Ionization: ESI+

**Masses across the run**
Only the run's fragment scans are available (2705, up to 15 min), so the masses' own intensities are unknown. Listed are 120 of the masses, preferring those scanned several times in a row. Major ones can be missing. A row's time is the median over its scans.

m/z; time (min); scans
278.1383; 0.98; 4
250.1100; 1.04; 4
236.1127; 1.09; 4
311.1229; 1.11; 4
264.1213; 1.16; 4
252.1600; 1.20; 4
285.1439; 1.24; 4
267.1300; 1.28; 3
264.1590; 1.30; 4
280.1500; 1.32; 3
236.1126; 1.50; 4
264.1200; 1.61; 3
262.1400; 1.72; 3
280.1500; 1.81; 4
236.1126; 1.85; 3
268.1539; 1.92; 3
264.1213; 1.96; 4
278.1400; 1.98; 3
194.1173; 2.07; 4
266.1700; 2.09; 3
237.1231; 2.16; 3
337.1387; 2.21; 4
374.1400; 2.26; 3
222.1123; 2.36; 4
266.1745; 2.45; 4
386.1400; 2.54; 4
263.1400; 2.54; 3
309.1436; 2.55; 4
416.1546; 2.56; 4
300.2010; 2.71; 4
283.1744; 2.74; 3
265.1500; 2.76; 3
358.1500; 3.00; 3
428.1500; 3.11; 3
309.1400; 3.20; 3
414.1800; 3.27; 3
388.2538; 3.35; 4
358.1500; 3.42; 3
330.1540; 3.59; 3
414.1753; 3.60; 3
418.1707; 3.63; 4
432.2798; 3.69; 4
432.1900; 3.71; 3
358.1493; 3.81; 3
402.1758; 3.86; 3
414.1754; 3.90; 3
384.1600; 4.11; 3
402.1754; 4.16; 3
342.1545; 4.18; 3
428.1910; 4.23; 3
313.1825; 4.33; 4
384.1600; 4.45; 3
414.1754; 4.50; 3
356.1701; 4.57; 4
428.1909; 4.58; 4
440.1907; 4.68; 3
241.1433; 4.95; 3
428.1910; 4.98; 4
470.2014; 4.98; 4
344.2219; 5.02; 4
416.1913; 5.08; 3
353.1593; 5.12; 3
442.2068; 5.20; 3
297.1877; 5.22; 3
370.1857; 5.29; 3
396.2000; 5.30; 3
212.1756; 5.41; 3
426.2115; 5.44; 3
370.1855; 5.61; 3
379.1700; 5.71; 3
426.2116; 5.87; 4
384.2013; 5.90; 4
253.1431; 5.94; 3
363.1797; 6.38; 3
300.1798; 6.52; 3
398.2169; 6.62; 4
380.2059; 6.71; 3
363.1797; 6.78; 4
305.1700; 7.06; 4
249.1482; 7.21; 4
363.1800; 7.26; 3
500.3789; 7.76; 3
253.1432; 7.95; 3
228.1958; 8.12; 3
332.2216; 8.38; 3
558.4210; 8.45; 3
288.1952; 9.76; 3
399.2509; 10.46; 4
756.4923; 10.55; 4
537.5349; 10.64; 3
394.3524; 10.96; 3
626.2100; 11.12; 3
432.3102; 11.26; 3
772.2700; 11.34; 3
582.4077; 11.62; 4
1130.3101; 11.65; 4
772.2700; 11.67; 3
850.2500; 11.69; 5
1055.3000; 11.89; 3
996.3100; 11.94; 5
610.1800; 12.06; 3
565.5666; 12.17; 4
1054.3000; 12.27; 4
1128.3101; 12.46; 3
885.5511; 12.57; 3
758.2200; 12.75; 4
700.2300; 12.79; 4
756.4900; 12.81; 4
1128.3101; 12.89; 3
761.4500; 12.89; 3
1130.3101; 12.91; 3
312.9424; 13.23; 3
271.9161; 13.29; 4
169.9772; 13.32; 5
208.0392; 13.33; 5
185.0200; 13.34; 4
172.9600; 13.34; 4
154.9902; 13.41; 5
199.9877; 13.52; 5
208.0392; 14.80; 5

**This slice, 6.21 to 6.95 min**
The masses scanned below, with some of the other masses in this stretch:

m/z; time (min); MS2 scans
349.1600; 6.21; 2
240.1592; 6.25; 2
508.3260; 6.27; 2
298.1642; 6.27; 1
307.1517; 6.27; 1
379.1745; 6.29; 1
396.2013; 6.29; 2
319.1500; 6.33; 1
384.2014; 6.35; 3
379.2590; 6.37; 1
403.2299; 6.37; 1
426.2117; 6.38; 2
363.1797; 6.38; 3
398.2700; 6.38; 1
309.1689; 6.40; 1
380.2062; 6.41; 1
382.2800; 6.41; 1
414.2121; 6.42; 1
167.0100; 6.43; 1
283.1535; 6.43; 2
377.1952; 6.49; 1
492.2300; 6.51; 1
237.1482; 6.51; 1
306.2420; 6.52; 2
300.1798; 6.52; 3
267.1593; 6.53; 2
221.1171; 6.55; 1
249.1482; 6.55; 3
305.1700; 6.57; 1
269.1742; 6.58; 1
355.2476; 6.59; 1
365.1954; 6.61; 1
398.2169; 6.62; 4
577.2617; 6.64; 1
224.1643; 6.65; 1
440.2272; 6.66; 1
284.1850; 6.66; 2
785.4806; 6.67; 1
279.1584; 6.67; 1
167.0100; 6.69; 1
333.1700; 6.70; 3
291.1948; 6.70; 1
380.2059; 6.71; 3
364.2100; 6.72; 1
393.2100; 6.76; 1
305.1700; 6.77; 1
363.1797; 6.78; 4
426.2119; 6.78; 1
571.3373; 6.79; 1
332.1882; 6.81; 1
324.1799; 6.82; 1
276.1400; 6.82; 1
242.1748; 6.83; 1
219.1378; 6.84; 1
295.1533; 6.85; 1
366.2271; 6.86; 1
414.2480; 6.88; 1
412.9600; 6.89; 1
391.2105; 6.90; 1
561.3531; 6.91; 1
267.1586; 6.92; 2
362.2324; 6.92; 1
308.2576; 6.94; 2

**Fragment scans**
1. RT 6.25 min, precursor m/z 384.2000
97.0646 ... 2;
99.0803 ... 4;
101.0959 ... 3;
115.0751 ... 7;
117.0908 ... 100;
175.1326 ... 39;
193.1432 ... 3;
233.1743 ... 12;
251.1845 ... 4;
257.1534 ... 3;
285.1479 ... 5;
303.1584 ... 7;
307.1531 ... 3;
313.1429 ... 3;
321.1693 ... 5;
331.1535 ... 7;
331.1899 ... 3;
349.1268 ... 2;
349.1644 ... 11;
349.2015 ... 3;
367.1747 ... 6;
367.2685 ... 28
Ion C19H30NO7+, likely [M+NH4]+ of C19H26O7; structure open.
Peaks: m/z 115.0751 C6H11O2+; m/z 117.0908 C6H13O2+; m/z 175.1326 C9H19O3+; m/z 233.1743 C12H25O4+ loss of C7H5NO3; m/z 285.1479 C18H21O3+; m/z 303.1584 C18H23O4+; m/z 321.1693 C18H25O5+ loss of CH5NO2; m/z 331.1535 C19H23O5+ loss of 2 H2O + NH3; m/z 349.1644 C19H25O6+ loss of H2O + NH3; m/z 367.1747 C19H27O7+ loss of NH3

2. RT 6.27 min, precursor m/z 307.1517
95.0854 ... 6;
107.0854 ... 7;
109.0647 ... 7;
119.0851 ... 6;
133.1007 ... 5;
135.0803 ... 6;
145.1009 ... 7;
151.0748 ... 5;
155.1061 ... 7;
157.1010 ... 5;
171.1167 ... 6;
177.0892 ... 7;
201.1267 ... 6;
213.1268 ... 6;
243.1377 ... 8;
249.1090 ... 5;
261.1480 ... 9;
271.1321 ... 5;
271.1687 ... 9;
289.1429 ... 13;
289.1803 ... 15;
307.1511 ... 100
Tentative composition C15H24NaO5+. A better scan would help confirm this.
Peaks: m/z 95.0854 C7H11+; m/z 107.0854 C8H11+; m/z 109.0647 C7H9O+ loss of C8H15NaO4; m/z 119.0851 C9H11+ loss of C6H13NaO5; m/z 135.0803 C9H11O+ loss of C6H13NaO4; m/z 151.0748 C9H11O2+ loss of C6H13NaO3; m/z 155.1061 C9H15O2+ loss of C6H9NaO3; m/z 157.1010 C12H13+; m/z 171.1167 C13H15+; m/z 177.0892 C9H14NaO2+ loss of C6H10O3; m/z 201.1267 C14H17O+; m/z 213.1268 C15H17O+; m/z 249.1090 C12H18NaO4+ loss of C3H6O; m/z 307.1511 C15H24NaO5+ (precursor)

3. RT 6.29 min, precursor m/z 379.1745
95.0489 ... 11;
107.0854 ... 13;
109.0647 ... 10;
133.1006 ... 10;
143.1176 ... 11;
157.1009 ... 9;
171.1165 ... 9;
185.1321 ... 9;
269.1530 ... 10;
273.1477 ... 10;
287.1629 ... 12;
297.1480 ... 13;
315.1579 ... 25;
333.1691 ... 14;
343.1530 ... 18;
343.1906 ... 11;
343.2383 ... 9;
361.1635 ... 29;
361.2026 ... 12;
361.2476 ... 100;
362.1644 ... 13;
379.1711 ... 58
Ion C20H27O7+, likely [M+H]+ of C20H26O7; structure open.
Peaks: m/z 95.0489 C6H7O+; m/z 107.0854 C8H11+; m/z 109.0647 C7H9O+; m/z 157.1009 C12H13+; m/z 171.1165 C13H15+; m/z 185.1321 C14H17+ loss of C6H10O7; m/z 269.1530 C18H21O2+ loss of C2H6O5; m/z 273.1477 C17H21O3+ loss of C3H6O4; m/z 287.1629 C18H23O3+ loss of C2H4O4; m/z 297.1480 C19H21O3+; m/z 315.1579 C19H23O4+ loss of CH2O2 + H2O; m/z 333.1691 C19H25O5+ loss of CH2O2; m/z 343.1530 C20H23O5+ loss of 2 H2O; m/z 361.1635 C20H25O6+ loss of H2O; m/z 379.1711 C20H27O7+ (precursor)

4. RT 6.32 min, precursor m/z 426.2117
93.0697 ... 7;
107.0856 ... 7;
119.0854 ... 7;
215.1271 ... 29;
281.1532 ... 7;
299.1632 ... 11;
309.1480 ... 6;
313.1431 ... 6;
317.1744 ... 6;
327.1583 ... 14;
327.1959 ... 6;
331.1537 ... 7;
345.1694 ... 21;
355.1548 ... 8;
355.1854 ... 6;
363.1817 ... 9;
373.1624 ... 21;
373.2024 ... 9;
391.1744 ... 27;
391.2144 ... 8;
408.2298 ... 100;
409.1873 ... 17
Ion C21H32NO8+, likely [M+NH4]+ of C21H28O8; structure open.
Peaks: m/z 93.0697 C7H9+; m/z 107.0856 C8H11+; m/z 119.0854 C9H11+; m/z 215.1271 C11H19O4+; m/z 281.1532 C19H21O2+; m/z 299.1632 C19H23O3+; m/z 309.1480 C20H21O3+; m/z 313.1431 C19H21O4+; m/z 317.1744 C19H25O4+ loss of C2H7NO4; m/z 327.1583 C20H23O4+; m/z 331.1537 C19H23O5+; m/z 345.1694 C20H25O5+; m/z 355.1548 C21H23O5+; m/z 373.1624 C21H25O6+ loss of 2 H2O + NH3; m/z 391.1744 C21H27O7+ loss of H2O + NH3

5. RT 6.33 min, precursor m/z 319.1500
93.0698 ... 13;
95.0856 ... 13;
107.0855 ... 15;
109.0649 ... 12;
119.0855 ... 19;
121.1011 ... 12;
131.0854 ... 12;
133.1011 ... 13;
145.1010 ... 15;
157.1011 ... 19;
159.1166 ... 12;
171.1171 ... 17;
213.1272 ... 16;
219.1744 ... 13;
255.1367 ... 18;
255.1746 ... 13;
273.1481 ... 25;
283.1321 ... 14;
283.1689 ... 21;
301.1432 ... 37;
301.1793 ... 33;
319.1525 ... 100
Small ions: 159.1166 C12H15+, 157.1011 C12H13+, 131.0854 C10H11+, 119.0855 C9H11+, 109.0649 C7H9O+, 107.0855 C8H11+, 95.0856 C7H11+, 93.0698 C7H9+. Formula: undetermined. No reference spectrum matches.

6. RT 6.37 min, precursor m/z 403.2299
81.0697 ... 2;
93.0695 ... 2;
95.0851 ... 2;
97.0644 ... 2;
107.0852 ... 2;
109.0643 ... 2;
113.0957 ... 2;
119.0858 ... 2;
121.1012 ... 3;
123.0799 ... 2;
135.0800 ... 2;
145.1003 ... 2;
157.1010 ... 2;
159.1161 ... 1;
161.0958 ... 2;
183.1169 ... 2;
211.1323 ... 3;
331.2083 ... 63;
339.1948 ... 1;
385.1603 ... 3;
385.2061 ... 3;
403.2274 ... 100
Ion C18H36NaO8+, likely [M+Na]+ of C18H36O8; structure open.
Peaks: m/z 211.1323 C12H19O3+; m/z 331.2083 C15H32NaO6+ loss of C3H4O2; m/z 403.2274 C18H36NaO8+ (precursor)
Possible structures for C18H36O8 [M+Na]+ (probability): CCC(C)COCCOCCOCCOCCOCCOCCC(=O)O 0.27; CCCCCOCCOCCOCCOCCOCCOCCC(=O)O 0.22; CC(O)COC(C)COC(C)COC(C)COC(C)COCCC(=O)O 0.05; something else 0.46

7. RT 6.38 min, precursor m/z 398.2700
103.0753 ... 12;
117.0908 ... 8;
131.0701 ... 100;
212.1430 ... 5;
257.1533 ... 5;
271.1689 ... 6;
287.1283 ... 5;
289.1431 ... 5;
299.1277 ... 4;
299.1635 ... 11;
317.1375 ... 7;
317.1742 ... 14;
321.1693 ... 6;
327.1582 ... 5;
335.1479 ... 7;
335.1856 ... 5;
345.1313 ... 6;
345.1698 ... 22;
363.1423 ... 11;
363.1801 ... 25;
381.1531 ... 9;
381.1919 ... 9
Small ions: 131.0701 C6H11O3+, 117.0908 C6H13O2+, 103.0753 C5H11O2+. Formula: undetermined. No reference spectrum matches.

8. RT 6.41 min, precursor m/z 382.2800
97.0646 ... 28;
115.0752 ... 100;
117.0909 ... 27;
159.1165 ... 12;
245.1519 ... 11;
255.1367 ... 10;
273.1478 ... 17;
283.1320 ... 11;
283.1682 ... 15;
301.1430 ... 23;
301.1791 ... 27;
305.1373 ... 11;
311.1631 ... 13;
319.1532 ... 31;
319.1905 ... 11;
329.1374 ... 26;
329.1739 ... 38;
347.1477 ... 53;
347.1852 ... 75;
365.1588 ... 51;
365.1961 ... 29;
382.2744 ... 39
Ion C18H40NO7+, likely [M+NH4]+ of C18H36O7; structure open. Much of the strong signal is not assigned to this ion.

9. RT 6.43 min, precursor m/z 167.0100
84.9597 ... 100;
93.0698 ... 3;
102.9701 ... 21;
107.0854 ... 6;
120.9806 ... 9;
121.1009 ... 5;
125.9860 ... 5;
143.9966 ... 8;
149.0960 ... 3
Likely calcium adduct ion: CaC3H8N2O2Na+.

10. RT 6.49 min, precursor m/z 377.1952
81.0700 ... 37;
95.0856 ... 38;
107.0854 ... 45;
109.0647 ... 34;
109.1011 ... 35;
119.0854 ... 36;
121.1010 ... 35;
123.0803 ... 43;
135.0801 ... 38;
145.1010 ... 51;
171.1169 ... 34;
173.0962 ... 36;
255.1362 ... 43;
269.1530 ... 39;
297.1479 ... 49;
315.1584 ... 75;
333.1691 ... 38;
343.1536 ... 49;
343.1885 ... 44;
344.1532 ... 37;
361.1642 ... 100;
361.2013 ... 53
Tentative composition C21H29O6+.
Peaks: m/z 81.0700 C6H9+; m/z 95.0856 C7H11+; m/z 107.0854 C8H11+; m/z 109.0647 C7H9O+; m/z 109.1011 C8H13+; m/z 119.0854 C9H11+; m/z 123.0803 C8H11O+; m/z 135.0801 C9H11O+; m/z 171.1169 C13H15+; m/z 173.0962 C12H13O+; m/z 269.1530 C18H21O2+ loss of C3H8O4; m/z 297.1479 C19H21O3+; m/z 315.1584 C19H23O4+ loss of C2H6O2; m/z 333.1691 C19H25O5+ loss of C2H4O; m/z 343.1536 C20H23O5+; m/z 361.1642 C20H25O6+ loss of CH4

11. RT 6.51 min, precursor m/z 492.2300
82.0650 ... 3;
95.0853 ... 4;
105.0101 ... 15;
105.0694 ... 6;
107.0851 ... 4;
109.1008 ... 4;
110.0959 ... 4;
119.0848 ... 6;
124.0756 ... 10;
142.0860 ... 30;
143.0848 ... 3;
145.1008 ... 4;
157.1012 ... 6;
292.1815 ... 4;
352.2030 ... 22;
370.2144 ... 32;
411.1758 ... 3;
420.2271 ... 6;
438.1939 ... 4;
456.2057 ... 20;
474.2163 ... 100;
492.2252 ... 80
Small ions: 157.1012 C12H13+, 142.0860 C7H12NO2+, 124.0756 C7H10NO+, 119.0848 C9H11+, 105.0694 C8H9+. Formula: undetermined. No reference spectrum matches.

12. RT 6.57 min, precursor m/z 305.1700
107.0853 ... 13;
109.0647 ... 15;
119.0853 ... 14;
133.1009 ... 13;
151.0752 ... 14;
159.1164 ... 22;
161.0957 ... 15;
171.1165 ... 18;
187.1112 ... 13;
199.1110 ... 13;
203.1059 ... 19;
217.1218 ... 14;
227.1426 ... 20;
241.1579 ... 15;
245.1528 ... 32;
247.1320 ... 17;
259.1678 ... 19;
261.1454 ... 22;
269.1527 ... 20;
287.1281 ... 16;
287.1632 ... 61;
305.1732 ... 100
Likely calcium adduct ion: CaC13H31NO2S+.

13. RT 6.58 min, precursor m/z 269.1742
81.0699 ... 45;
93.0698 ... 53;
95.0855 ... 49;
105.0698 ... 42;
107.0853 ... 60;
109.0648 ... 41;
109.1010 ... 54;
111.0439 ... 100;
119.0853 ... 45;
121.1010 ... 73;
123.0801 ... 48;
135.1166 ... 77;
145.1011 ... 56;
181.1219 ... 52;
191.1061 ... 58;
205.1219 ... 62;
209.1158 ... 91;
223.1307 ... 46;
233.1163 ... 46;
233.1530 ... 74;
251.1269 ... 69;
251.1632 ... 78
Ion C15H25O4+, likely [M+H]+ of C15H24O4; structure open.
Peaks: m/z 81.0699 C6H9+ loss of C9H16O4; m/z 93.0698 C7H9+ loss of C8H16O4; m/z 95.0855 C7H11+ loss of C8H14O4; m/z 105.0698 C8H9+ loss of C7H16O4; m/z 107.0853 C8H11+ loss of C7H14O4; m/z 109.0648 C7H9O+ loss of C8H16O3; m/z 109.1010 C8H13+ loss of C7H12O4; m/z 111.0439 C6H7O2+ loss of C9H18O2; m/z 119.0853 C9H11+ loss of C6H14O4; m/z 123.0801 C8H11O+ loss of C7H14O3; m/z 135.1166 C10H15+ loss of C5H10O4; m/z 181.1219 C11H17O2+ loss of C4H8O2; m/z 191.1061 C12H15O2+; m/z 205.1219 C13H17O2+; m/z 233.1530 C15H21O2+ loss of 2 H2O; m/z 251.1632 C15H23O3+ loss of H2O

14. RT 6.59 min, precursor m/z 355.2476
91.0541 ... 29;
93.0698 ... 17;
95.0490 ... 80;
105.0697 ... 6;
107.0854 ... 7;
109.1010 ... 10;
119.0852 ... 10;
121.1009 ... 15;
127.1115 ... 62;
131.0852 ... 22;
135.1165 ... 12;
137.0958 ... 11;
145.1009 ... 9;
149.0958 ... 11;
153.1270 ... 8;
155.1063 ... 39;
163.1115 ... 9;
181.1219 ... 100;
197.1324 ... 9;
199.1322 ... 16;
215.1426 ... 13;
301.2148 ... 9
Tentative composition C20H35O5+.
Peaks: m/z 91.0541 C7H7+; m/z 93.0698 C7H9+; m/z 95.0490 C6H7O+; m/z 105.0697 C8H9+; m/z 107.0854 C8H11+; m/z 109.1010 C8H13+; m/z 119.0852 C9H11+; m/z 127.1115 C8H15O+; m/z 131.0852 C10H11+; m/z 135.1165 C10H15+; m/z 137.0958 C9H13O+; m/z 149.0958 C10H13O+; m/z 153.1270 C10H17O+; m/z 155.1063 C9H15O2+; m/z 163.1115 C11H15O+ loss of C9H20O4; m/z 181.1219 C11H17O2+ loss of C9H18O3; m/z 199.1322 C11H19O3+ loss of C9H16O2; m/z 301.2148 C20H29O2+ loss of 3 H2O

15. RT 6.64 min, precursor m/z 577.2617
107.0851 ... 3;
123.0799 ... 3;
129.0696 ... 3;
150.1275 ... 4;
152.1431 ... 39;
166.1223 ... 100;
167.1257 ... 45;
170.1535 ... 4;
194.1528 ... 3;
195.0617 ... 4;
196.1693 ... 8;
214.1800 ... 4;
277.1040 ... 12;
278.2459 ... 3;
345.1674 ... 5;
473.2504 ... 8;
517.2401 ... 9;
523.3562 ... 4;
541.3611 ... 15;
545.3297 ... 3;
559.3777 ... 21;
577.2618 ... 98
Tentative composition C28H42NaO11+. A better scan would help confirm this.

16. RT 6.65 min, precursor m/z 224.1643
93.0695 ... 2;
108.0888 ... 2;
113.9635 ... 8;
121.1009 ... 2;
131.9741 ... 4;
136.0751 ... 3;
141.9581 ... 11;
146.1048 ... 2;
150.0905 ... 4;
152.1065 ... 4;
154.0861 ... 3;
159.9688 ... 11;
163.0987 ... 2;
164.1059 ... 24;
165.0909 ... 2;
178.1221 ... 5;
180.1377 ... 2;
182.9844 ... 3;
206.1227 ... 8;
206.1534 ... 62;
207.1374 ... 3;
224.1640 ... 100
Ion C13H22NO2+, likely [M+H]+ of C13H21NO2; structure open.
Peaks: m/z 136.0751 C8H10NO+ loss of C5H12O; m/z 150.0905 C9H12NO+ loss of C4H10O; m/z 152.1065 C9H14NO+ loss of C4H8O; m/z 154.0861 C8H12NO2+ loss of C5H10; m/z 164.1059 C10H14NO+ loss of C3H8O; m/z 178.1221 C11H16NO+ loss of C2H6O; m/z 206.1534 C13H20NO+ loss of H2O; m/z 207.1374 C13H19O2+ loss of NH3; m/z 224.1640 C13H22NO2+ (precursor)

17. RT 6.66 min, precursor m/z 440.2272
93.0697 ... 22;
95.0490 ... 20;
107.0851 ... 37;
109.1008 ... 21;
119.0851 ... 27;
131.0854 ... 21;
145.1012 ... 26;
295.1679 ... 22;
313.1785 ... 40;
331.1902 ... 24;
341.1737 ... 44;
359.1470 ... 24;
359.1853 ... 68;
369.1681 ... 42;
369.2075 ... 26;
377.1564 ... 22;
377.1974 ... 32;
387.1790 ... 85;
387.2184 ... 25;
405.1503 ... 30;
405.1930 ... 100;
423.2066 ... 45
Ion C22H34NO8+, likely [M+NH4]+ of C22H30O8; structure open.
Peaks: m/z 93.0697 C7H9+; m/z 95.0490 C6H7O+; m/z 107.0851 C8H11+; m/z 109.1008 C8H13+; m/z 119.0851 C9H11+; m/z 131.0854 C10H11+; m/z 295.1679 C20H23O2+; m/z 313.1785 C20H25O3+; m/z 331.1902 C20H27O4+ loss of C2H7NO4; m/z 341.1737 C21H25O4+; m/z 359.1470 C20H23O6+; m/z 359.1853 C21H27O5+; m/z 369.1681 C22H25O5+; m/z 387.1790 C22H27O6+ loss of 2 H2O + NH3

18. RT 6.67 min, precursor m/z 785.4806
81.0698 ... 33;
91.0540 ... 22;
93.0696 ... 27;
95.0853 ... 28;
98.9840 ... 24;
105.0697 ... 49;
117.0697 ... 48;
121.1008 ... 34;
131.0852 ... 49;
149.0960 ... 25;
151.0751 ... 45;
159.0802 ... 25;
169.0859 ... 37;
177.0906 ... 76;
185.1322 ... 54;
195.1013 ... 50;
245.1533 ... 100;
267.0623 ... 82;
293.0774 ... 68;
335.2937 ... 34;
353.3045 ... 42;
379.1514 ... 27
Small ions: 169.0859 C9H13O3+, 149.0960 C10H13O+, 131.0852 C10H11+, 117.0697 C9H9+, 105.0697 C8H9+, 95.0853 C7H11+, 93.0696 C7H9+, 91.0540 C7H7+, 81.0698 C6H9+. Formula: undetermined. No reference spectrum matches.

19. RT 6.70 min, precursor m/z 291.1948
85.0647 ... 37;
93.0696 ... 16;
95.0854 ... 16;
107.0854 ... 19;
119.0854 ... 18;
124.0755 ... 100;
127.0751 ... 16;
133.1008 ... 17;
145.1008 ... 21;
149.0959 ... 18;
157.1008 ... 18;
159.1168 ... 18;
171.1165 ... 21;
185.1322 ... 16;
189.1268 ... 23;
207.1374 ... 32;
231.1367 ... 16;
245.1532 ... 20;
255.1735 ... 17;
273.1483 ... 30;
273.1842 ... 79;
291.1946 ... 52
Ion formula C18H27O3+; adduct and structure open.
Peaks: m/z 85.0647 C5H9O+; m/z 93.0696 C7H9+ loss of C11H18O3; m/z 95.0854 C7H11+ loss of C11H16O3; m/z 107.0854 C8H11+ loss of C10H16O3; m/z 119.0854 C9H11+ loss of C9H16O3; m/z 127.0751 C7H11O2+ loss of C11H16O; m/z 149.0959 C10H13O+ loss of C8H14O2; m/z 157.1008 C12H13+ loss of C6H14O3; m/z 159.1168 C12H15+ loss of C6H12O3; m/z 171.1165 C13H15+ loss of C5H12O3; m/z 185.1322 C14H17+ loss of C4H10O3; m/z 189.1268 C13H17O+ loss of C5H10O2; m/z 207.1374 C13H19O2+ loss of C5H8O; m/z 231.1367 C15H19O2+ loss of C3H8O; m/z 245.1532 C16H21O2+ loss of C2H6O; m/z 255.1735 C18H23O+ loss of 2 H2O; m/z 273.1842 C18H25O2+ loss of H2O; m/z 291.1946 C18H27O3+ (precursor)

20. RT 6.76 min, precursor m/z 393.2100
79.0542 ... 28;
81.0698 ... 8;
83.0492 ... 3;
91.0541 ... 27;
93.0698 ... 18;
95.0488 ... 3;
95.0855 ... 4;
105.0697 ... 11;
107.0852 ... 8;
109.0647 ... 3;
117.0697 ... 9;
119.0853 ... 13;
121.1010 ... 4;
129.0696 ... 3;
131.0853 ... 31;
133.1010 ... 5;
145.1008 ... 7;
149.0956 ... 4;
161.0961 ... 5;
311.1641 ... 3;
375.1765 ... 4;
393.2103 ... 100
Small ions: 149.0956 C10H13O+, 131.0853 C10H11+, 129.0696 C10H9+, 119.0853 C9H11+, 117.0697 C9H9+, 109.0647 C7H9O+, 107.0852 C8H11+, 105.0697 C8H9+, 95.0855 C7H11+, 95.0488 C6H7O+, 93.0698 C7H9+, 91.0541 C7H7+, 83.0492 C5H7O+, 81.0698 C6H9+, 79.0542 C6H7+. Formula candidates: C18H33O9+, score 0.47; C17H30N4NaO5+, score 0.10. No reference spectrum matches.

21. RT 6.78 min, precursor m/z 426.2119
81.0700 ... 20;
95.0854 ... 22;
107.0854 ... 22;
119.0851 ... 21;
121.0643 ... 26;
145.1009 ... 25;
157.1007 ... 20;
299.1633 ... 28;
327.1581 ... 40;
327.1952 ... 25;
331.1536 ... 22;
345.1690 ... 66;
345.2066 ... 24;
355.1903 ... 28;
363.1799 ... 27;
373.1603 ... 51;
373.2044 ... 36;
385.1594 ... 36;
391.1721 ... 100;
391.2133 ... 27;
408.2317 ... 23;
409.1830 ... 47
Ion C21H32NO8+, likely [M+NH4]+ of C21H28O8; structure open.
Peaks: m/z 81.0700 C6H9+; m/z 95.0854 C7H11+; m/z 107.0854 C8H11+; m/z 119.0851 C9H11+; m/z 121.0643 C8H9O+; m/z 157.1007 C12H13+; m/z 299.1633 C19H23O3+; m/z 327.1581 C20H23O4+; m/z 331.1536 C19H23O5+; m/z 345.1690 C20H25O5+; m/z 363.1799 C20H27O6+ loss of CH5NO2

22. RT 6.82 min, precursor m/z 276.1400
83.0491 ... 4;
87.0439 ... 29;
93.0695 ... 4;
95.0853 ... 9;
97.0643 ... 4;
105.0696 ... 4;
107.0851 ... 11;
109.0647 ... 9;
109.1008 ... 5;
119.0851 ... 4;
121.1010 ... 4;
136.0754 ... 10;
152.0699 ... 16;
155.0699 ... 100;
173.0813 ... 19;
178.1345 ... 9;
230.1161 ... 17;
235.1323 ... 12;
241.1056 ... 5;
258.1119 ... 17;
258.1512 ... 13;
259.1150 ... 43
Small ions: 136.0754 C8H10NO+, 109.0647 C7H9O+, 107.0851 C8H11+, 95.0853 C7H11+. Formula: undetermined. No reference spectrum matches.

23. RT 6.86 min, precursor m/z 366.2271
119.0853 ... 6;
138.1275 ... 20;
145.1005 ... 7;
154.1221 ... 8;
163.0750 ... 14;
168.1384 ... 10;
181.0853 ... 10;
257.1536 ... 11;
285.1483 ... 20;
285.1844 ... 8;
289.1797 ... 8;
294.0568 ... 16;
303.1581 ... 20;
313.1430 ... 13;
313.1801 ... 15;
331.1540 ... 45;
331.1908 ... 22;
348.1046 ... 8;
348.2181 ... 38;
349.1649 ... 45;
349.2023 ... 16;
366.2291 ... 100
Losses from the precursor: H2O + NH3 to 331.1908. Small ions: 168.1384 C10H18NO+, 154.1221 C9H16NO+, 138.1275 C9H16N+, 119.0853 C9H11+. Formula: undetermined. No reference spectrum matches.

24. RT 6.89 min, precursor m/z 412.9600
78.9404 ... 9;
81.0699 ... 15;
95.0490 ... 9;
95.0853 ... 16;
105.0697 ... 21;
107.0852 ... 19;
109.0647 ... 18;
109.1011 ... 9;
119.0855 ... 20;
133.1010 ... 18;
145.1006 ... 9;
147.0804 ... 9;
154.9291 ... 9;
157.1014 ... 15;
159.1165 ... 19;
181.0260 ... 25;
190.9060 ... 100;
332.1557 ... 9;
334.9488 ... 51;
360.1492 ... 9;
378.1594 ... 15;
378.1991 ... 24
Small ions: 159.1165 C12H15+, 157.1014 C12H13+, 119.0855 C9H11+, 109.1011 C8H13+, 109.0647 C7H9O+, 107.0852 C8H11+, 105.0697 C8H9+, 95.0853 C7H11+, 95.0490 C6H7O+, 81.0699 C6H9+. Formula: undetermined. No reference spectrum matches.

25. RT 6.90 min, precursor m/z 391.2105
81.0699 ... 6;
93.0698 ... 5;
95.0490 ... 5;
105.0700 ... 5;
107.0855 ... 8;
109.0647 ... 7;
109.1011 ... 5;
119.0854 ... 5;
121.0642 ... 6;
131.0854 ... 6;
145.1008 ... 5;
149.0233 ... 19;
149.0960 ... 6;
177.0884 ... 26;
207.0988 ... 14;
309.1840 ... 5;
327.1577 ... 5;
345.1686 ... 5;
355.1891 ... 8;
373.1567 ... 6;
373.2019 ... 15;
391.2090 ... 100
Ion formula C22H31O6+; adduct and structure open. A better scan would help confirm this.
Peaks: m/z 81.0699 C6H9+; m/z 93.0698 C7H9+; m/z 95.0490 C6H7O+; m/z 105.0700 C8H9+; m/z 107.0855 C8H11+; m/z 109.0647 C7H9O+; m/z 109.1011 C8H13+; m/z 119.0854 C9H11+; m/z 121.0642 C8H9O+; m/z 131.0854 C10H11+; m/z 149.0233 C8H5O3+; m/z 149.0960 C10H13O+; m/z 309.1840 C21H25O2+; m/z 327.1577 C20H23O4+; m/z 345.1686 C20H25O5+ loss of C2H6O; m/z 355.1891 C22H27O4+ loss of 2 H2O; m/z 391.2090 C22H31O6+ (precursor)

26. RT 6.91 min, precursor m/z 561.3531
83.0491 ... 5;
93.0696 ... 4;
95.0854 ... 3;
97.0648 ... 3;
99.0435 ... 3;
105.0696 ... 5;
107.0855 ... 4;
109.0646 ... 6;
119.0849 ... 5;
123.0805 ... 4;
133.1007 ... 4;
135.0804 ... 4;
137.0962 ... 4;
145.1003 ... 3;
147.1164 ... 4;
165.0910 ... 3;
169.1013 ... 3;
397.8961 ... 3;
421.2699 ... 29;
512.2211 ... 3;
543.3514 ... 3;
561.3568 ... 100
Small ions: 169.1013 C13H13+, 165.0910 C10H13O2+, 147.1164 C11H15+, 137.0962 C9H13O+, 135.0804 C9H11O+, 123.0805 C8H11O+, 119.0849 C9H11+, 109.0646 C7H9O+, 107.0855 C8H11+, 105.0696 C8H9+, 99.0435 C5H7O2+, 97.0648 C6H9O+, 95.0854 C7H11+, 93.0696 C7H9+, 83.0491 C5H7O+. Formula candidates: C31H49N2O7+, score 0.45; C29H54O8P+, score 0.14. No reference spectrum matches.

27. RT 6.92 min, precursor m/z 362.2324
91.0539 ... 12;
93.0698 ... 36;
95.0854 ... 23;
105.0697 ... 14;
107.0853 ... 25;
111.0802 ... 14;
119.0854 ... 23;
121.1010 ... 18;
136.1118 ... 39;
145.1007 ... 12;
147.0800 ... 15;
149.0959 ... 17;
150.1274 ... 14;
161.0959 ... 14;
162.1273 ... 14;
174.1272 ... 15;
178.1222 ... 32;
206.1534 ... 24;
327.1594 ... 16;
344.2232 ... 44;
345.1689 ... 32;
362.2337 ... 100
Ion C21H32NO4+, likely [M+H]+ of C21H31NO4; structure open.
Peaks: m/z 91.0539 C7H7+; m/z 93.0698 C7H9+; m/z 95.0854 C7H11+; m/z 105.0697 C8H9+; m/z 107.0853 C8H11+; m/z 111.0802 C7H11O+; m/z 119.0854 C9H11+; m/z 136.1118 C9H14N+; m/z 147.0800 C10H11O+; m/z 149.0959 C10H13O+; m/z 150.1274 C10H16N+; m/z 161.0959 C11H13O+; m/z 162.1273 C11H16N+; m/z 174.1272 C12H16N+ loss of C9H16O4; m/z 178.1222 C11H16NO+ loss of C10H16O3; m/z 206.1534 C13H20NO+ loss of C8H12O3; m/z 362.2337 C21H32NO4+ (precursor)

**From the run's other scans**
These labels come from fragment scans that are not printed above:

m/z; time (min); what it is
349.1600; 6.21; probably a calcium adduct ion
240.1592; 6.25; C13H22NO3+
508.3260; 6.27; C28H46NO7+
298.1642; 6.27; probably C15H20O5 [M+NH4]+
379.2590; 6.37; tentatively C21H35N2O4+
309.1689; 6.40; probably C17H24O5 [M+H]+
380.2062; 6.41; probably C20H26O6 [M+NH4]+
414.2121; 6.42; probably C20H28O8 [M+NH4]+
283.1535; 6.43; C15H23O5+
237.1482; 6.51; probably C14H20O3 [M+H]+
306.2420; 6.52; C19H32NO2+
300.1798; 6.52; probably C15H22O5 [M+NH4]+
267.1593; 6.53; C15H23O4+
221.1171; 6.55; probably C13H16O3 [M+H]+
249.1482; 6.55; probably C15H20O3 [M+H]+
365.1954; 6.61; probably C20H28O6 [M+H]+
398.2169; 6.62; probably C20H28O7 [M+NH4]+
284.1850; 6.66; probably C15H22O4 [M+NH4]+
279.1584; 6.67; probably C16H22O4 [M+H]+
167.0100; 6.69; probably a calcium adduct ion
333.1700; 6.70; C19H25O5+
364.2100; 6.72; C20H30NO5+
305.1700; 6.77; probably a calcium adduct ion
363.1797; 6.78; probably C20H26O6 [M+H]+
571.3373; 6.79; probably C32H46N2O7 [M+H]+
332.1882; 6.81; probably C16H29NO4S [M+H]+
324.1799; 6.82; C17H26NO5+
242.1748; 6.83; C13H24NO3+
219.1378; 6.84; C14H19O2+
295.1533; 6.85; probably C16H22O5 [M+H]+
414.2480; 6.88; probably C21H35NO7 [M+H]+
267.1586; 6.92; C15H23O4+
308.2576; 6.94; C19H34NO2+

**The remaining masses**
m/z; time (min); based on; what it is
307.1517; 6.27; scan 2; tentatively C15H24NaO5+
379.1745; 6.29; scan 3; probably C20H26O7 [M+H]+
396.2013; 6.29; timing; probably [M+NH4]+ of the molecule that gives 379.1745 (C20H26O7)
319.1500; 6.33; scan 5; no label
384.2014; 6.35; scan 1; probably C19H26O7 [M+NH4]+
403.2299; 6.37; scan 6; probably C18H36O8 [M+Na]+
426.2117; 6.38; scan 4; probably C21H28O8 [M+NH4]+
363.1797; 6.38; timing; probably [M+H]+ of the molecule that gives 380.2062 (C20H26O6)
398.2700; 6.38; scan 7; no label
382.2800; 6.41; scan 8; probably C18H36O7 [M+NH4]+ (the spectrum may be mixed)
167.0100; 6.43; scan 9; probably a calcium adduct ion
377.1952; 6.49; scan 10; tentatively C21H29O6+
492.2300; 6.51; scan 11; no label
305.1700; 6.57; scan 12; probably a calcium adduct ion
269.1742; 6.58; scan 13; probably C15H24O4 [M+H]+
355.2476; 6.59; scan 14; tentatively C20H35O5+
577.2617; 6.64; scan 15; tentatively C28H42NaO11+
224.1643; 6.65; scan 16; probably C13H21NO2 [M+H]+
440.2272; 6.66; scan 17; probably C22H30O8 [M+NH4]+
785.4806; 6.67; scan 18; no label
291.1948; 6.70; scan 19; C18H27O3+
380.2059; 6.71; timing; probably [M+NH4]+ of the molecule that gives 363.1797 (C20H26O6)
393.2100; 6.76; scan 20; no label
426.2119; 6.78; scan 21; probably C21H28O8 [M+NH4]+
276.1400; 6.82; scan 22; no label
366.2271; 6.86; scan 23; no label
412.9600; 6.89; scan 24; no label
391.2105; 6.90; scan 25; probably C22H31O6+
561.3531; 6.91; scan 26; no label
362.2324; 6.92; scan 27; probably C21H31NO4 [M+H]+

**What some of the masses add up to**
- At 6.29 min, 2 masses probably come from one molecule, C20H26O7: 379.1745 [M+H]+ and 396.2013 [M+NH4]+.
- At 6.41 min, 2 masses probably come from one molecule, C20H26O6: 380.2062 [M+NH4]+ and 363.1797 [M+H]+.
- At 6.78 min, 2 masses probably come from one molecule, C20H26O6: 363.1797 [M+H]+ and 380.2059 [M+NH4]+.